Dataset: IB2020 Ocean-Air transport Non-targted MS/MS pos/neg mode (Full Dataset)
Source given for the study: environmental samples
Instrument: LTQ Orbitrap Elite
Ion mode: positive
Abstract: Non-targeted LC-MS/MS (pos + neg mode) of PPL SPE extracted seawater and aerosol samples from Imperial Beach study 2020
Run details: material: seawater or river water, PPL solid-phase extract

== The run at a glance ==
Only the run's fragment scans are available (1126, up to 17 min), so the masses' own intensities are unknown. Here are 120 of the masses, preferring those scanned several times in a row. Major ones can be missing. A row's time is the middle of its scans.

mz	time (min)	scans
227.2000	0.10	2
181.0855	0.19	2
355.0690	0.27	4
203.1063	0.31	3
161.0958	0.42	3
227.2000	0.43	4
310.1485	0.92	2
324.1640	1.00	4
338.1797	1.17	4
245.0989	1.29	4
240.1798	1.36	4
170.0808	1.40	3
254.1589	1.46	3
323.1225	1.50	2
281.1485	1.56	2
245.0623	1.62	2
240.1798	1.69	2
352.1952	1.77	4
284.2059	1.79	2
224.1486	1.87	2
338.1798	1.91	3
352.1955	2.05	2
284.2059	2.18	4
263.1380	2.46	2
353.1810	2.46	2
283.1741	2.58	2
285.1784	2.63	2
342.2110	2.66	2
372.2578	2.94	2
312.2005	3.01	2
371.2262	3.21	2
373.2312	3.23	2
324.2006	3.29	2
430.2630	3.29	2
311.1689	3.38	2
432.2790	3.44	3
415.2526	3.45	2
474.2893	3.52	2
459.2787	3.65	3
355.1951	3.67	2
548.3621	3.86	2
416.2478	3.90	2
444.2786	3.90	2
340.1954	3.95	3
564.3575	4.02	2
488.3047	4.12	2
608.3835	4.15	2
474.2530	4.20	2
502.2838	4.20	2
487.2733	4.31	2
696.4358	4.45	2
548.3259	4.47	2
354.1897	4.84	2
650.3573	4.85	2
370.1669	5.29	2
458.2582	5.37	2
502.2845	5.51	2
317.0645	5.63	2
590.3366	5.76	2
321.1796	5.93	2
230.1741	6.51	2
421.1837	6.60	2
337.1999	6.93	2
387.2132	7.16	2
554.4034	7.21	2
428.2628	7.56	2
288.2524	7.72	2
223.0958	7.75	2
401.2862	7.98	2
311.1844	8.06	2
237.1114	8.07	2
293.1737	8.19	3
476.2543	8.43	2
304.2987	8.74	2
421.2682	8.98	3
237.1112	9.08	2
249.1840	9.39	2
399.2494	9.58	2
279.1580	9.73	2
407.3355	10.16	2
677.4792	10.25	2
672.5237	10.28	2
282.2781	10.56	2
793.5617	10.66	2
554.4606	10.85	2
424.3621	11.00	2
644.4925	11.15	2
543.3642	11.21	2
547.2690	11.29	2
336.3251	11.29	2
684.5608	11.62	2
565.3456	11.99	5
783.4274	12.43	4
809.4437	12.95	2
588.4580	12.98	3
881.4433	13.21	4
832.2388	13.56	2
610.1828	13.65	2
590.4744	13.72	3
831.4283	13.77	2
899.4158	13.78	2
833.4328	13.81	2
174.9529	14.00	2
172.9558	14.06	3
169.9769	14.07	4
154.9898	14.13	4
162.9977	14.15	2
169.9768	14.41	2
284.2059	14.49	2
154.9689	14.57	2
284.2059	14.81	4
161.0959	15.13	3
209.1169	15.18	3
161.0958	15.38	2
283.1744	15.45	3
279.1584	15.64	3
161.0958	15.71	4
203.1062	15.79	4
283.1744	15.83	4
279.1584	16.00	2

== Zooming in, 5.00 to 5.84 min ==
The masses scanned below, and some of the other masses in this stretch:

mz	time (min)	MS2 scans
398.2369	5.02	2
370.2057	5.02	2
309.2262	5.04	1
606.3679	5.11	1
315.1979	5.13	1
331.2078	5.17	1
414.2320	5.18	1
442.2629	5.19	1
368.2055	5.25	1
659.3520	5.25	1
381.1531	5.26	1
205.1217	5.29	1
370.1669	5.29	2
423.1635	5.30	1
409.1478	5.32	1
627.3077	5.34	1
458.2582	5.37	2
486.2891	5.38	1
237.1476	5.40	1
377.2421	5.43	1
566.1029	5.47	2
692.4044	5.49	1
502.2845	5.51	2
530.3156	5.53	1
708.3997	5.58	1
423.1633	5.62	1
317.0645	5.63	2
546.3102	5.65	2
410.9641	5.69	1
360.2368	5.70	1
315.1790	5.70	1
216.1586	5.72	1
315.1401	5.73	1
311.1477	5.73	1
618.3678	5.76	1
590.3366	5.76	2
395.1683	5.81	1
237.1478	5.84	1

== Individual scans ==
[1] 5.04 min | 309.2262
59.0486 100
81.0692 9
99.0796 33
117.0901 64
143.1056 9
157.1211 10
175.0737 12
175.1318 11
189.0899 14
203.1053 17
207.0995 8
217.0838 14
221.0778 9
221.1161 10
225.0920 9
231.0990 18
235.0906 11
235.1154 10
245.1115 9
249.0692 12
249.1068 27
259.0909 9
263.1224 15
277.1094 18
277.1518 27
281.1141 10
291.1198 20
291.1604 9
Likely PPG (5), CC(O)COC(C)COC(C)COC(C)COC(C)CO or a close isomer (C15H32O6, [M+H]+). Confidence 0.75.
Chance of each structure for C15H32O6 [M+H]+: PPG (5), CC(O)COC(C)COC(C)COC(C)COC(C)CO, p=43% | CC(O)COC(C)COCC(C)OCC(C)OCC(C)O, p=9% | CC(O)COCC(C)OC(C)COCC(C)OC(C)CO, p=4% | not listed, p=44%
Peaks: 175.1318 C9H19O3+ (loss of C6H14O3) | 157.1211 C9H17O2+ | 143.1056 C8H15O2+ | 117.0901 C6H13O2+ (loss of C9H20O4) | 99.0796 C6H11O+ | 81.0692 C6H9+ | 59.0486 C3H7O+

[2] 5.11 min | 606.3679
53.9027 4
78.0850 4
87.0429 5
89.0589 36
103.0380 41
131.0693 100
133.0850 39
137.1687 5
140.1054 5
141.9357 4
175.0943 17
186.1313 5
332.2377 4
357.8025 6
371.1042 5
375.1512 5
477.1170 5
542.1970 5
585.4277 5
Tentative composition C26H56NO14+. This ion alone may not settle the call. Confidence 0.56.
Peaks: 140.1054 C8H14NO+ | 133.0850 C6H13O3+ | 131.0693 C6H11O3+ | 103.0380 C4H7O3+ | 89.0589 C4H9O2+ | 87.0429 C4H7O2+

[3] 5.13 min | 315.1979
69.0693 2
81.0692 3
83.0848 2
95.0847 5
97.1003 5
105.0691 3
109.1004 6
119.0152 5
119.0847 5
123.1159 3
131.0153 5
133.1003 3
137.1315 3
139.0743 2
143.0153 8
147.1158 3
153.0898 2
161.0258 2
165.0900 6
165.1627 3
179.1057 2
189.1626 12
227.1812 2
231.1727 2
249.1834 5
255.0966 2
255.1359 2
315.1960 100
Ranked ion formulas (unconfirmed): C17H31O3S+, score 0.70. Assuming C17H31O3S+: assigned ions: 249.1834 C16H25O2+, 231.1727 C16H23O+, 227.1812 C14H27S+, 189.1626 C14H21+, 179.1057 C11H15O2+, 165.1627 C12H21+, 165.0900 C10H13O2+, 161.0258 C6H9O3S+, 153.0898 C9H13O2+, 147.1158 C11H15+, 143.0153 C6H7O2S+, 139.0743 C8H11O2+, 137.1315 C10H17+, 133.1003 C10H13+, 131.0153 C5H7O2S+, 123.1159 C9H15+, 119.0847 C9H11+, 119.0152 C4H7O2S+, 109.1004 C8H13+, 105.0691 C8H9+, 97.1003 C7H13+, 95.0847 C7H11+, 83.0848 C6H11+, 81.0692 C6H9+, 69.0693 C5H9+.

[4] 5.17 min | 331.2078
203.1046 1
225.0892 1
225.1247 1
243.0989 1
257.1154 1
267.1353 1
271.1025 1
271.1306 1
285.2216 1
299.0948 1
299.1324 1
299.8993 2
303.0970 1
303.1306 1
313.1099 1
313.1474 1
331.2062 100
Ion formula C15H32NaO6+; adduct and structure open. This ion alone may not settle the call.

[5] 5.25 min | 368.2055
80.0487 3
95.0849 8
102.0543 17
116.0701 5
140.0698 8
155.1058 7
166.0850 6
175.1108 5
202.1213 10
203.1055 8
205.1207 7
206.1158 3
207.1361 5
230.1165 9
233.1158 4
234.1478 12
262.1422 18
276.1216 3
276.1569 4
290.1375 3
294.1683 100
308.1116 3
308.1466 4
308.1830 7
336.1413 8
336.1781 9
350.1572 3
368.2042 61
C19H30NO6+; most likely C19H29NO6 as [M+H]+. No structure assigned. Confidence 0.93. Class: Carboxylic acids and derivatives.
Chance of each structure for C19H29NO6 [M+H]+: CCOC(=O)C1NCC(C(C)=CC=CC(C)C(=O)OC)C1CC(=O)OC (in silico), p=11% | not listed, p=89%
Peaks: 368.2042 C19H30NO6+ (precursor) | 336.1781 C18H26NO5+ (loss of CH4O) | 308.1830 C17H26NO4+ (loss of C2H4O2) | 308.1466 C16H22NO5+ (loss of C3H8O) | 294.1683 C16H24NO4+ (loss of C3H6O2) | 262.1422 C15H20NO3+ (loss of C4H10O3) | 234.1478 C14H20NO2+ (loss of C5H10O4) | 233.1158 C14H17O3+ (loss of C5H13NO3) | 207.1361 C13H19O2+ (loss of C6H11NO4) | 205.1207 C13H17O2+ (loss of C6H13NO4) | 203.1055 C13H15O2+ (loss of C6H15NO4) | 202.1213 C13H16NO+ (loss of C6H14O5) | 175.1108 C12H15O+ (loss of C7H15NO5) | 166.0850 C9H12NO2+ | 155.1058 C9H15O2+ | 140.0698 C7H10NO2+ | 116.0701 C5H10NO2+ | 102.0543 C4H8NO2+ | 95.0849 C7H11+

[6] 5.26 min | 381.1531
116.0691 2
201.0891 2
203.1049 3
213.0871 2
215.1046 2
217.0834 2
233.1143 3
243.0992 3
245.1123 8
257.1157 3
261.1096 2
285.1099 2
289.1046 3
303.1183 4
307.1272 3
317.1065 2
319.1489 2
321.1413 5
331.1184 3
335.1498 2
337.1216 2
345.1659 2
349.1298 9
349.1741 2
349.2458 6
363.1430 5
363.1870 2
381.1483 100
Losses from the precursor: C6H12O6 to 201.0891.

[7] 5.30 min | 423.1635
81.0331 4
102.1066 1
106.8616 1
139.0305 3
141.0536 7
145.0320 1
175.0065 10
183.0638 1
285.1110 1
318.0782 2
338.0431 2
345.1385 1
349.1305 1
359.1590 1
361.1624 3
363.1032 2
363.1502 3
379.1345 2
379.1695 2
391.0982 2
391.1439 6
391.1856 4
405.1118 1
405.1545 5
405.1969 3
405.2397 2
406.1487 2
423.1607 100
Ion formula C21H27O9+; adduct and structure open. This scan alone may not settle the call.

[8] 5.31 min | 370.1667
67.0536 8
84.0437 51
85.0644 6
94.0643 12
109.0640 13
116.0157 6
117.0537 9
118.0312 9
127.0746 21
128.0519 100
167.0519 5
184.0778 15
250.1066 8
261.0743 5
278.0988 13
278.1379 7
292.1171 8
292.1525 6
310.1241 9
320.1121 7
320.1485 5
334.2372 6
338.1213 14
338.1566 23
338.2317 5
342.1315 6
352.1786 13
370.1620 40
C18H28NO5S+; most likely C18H27NO5S as [M+H]+. No structure assigned. Confidence 0.77.
Peaks: 370.1620 C18H28NO5S+ (precursor) | 292.1525 C16H22NO4+ (loss of C2H6OS) | 250.1066 C13H16NO4+ (loss of C5H12OS) | 184.0778 C9H14NOS+ (loss of C9H14O4) | 167.0519 C9H11OS+ | 128.0519 C6H10NS+ | 127.0746 C7H11O2+ | 118.0312 C4H8NOS+ | 117.0537 C5H9O3+ | 116.0157 C4H6NOS+ | 109.0640 C7H9O+ | 94.0643 C6H8N+ | 85.0644 C5H9O+ | 84.0437 C4H6NO+ | 67.0536 C5H7+

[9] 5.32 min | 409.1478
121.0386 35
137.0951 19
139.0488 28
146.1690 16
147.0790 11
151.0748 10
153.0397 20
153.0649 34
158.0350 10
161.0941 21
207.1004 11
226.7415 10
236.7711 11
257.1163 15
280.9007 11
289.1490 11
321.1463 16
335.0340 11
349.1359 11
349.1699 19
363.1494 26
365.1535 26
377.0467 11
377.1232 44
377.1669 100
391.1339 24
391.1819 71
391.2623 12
Low-mass fragments fit 153.0649 C7H9N2O2+, 151.0748 C9H11O2+, 147.0790 C10H11O+, 137.0951 C9H13O+.

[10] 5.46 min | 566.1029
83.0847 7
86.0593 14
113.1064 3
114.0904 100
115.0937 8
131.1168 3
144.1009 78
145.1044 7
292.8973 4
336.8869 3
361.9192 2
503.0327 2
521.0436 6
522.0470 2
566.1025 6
Low-mass fragments fit 144.1009 C7H14NO2+, 114.0904 C6H12NO+, 86.0593 C4H8NO+, 83.0847 C6H11+.

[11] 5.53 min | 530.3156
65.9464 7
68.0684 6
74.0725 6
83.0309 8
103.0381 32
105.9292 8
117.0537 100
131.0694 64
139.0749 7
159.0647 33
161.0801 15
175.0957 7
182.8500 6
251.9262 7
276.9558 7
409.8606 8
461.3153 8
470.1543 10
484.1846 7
Tentative composition C23H48NO12+. Confidence 0.73.
Peaks: 175.0957 C8H15O4+ | 161.0801 C7H13O4+ | 159.0647 C7H11O4+ | 139.0749 C8H11O2+ | 131.0694 C6H11O3+ | 117.0537 C5H9O3+ | 103.0381 C4H7O3+

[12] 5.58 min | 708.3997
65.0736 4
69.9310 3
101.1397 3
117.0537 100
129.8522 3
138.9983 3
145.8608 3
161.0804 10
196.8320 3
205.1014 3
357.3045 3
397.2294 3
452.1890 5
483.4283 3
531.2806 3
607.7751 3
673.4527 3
Likely O=C(O)CCOCCOCCOCCOCCOCCOCCOCCOCCOCCOCCOCCOCCOCCC(=O)O (C30H58O17, [M+NH4]+). Confidence 0.70.
Chance of each structure for C30H58O17 [M+NH4]+: O=C(O)CCOCCOCCOCCOCCOCCOCCOCCOCCOCCOCCOCCOCCOCCC(=O)O, p=70% | not listed, p=30%
Peaks: 161.0804 C7H13O4+ from *CCOCCOCCC(=O)O | 117.0537 C5H9O3+ from *CCOCCC(=O)O

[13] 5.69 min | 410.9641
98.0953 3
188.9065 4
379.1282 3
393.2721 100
Likely inorganic or metal-containing ion. This scan alone may not settle the call. Confidence 0.78.

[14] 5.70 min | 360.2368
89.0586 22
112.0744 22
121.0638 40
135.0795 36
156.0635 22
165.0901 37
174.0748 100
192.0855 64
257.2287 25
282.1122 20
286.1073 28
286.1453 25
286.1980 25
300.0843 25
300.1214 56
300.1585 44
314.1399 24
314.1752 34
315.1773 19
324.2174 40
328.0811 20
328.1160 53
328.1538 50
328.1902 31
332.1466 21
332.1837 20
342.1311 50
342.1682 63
Tentative composition C18H34NO6+.

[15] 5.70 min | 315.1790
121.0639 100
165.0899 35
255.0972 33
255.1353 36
Tentative composition C16H27O6+. Confidence 0.51.
Peaks: 165.0899 C10H13O2+ (loss of C6H14O4) | 121.0639 C8H9O+ (loss of C8H18O5)

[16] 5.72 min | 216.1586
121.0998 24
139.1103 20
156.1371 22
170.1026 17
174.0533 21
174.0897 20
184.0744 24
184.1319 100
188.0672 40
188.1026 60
C11H22NO3+; most likely C11H21NO3 as [M+H]+. No structure assigned.

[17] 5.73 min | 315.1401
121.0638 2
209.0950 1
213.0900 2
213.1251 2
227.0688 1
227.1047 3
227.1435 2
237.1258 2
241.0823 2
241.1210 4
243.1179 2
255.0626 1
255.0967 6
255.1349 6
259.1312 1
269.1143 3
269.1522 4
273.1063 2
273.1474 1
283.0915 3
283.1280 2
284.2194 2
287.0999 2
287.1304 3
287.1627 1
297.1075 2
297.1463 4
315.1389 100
Low-mass fragments fit 121.0638 C8H9O+.

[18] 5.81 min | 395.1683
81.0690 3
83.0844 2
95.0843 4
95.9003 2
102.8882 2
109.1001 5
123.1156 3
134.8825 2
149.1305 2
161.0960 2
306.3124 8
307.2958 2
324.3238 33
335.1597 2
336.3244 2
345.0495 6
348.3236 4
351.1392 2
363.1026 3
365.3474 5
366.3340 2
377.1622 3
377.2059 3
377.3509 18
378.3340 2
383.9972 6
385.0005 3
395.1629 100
Low-mass fragments fit 123.1156 C9H15+, 109.1001 C8H13+, 81.0690 C6H9+.

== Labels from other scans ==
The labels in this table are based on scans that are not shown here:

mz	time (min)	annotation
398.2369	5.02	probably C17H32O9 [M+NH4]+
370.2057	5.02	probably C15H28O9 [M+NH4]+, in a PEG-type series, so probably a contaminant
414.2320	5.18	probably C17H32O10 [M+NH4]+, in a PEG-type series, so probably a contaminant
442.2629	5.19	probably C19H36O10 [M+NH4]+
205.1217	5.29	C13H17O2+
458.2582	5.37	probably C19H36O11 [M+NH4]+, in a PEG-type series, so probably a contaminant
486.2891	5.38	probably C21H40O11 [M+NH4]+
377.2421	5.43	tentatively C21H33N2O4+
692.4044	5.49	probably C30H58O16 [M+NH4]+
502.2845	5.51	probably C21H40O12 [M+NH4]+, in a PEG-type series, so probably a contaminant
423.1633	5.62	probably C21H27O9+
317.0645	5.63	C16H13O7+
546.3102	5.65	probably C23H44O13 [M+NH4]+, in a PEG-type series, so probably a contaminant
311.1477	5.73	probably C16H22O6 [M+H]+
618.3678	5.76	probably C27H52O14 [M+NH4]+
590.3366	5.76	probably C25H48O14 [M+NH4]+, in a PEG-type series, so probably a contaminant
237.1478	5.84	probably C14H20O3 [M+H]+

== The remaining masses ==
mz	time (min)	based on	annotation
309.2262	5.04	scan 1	likely PPG (5) or an isomer, C15H32O6 [M+H]+, usually a lab contaminant
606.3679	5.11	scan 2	tentatively C26H56NO14+
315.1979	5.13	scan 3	unknown
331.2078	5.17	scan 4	probably C15H32NaO6+
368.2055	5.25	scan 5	probably C19H29NO6 [M+H]+
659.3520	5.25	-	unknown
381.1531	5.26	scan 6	unknown
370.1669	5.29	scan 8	probably C18H27NO5S [M+H]+
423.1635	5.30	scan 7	probably C21H27O9+
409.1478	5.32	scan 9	unknown
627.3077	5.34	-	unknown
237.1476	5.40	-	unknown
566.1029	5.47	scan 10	unknown
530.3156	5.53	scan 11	tentatively C23H48NO12+
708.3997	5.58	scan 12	likely O=C(O)CCOCCOCCOCCOCCOCCOCCOCCOCCOCCOCCOCCOCCOCCC(=O)O, C30H58O17 [M+NH4]+, usually a lab contaminant
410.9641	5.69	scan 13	probably an inorganic or metal-containing ion
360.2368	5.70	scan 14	tentatively C18H34NO6+
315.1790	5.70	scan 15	tentatively C16H27O6+
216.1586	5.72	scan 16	probably C11H21NO3 [M+H]+
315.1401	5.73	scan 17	unknown
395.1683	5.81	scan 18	unknown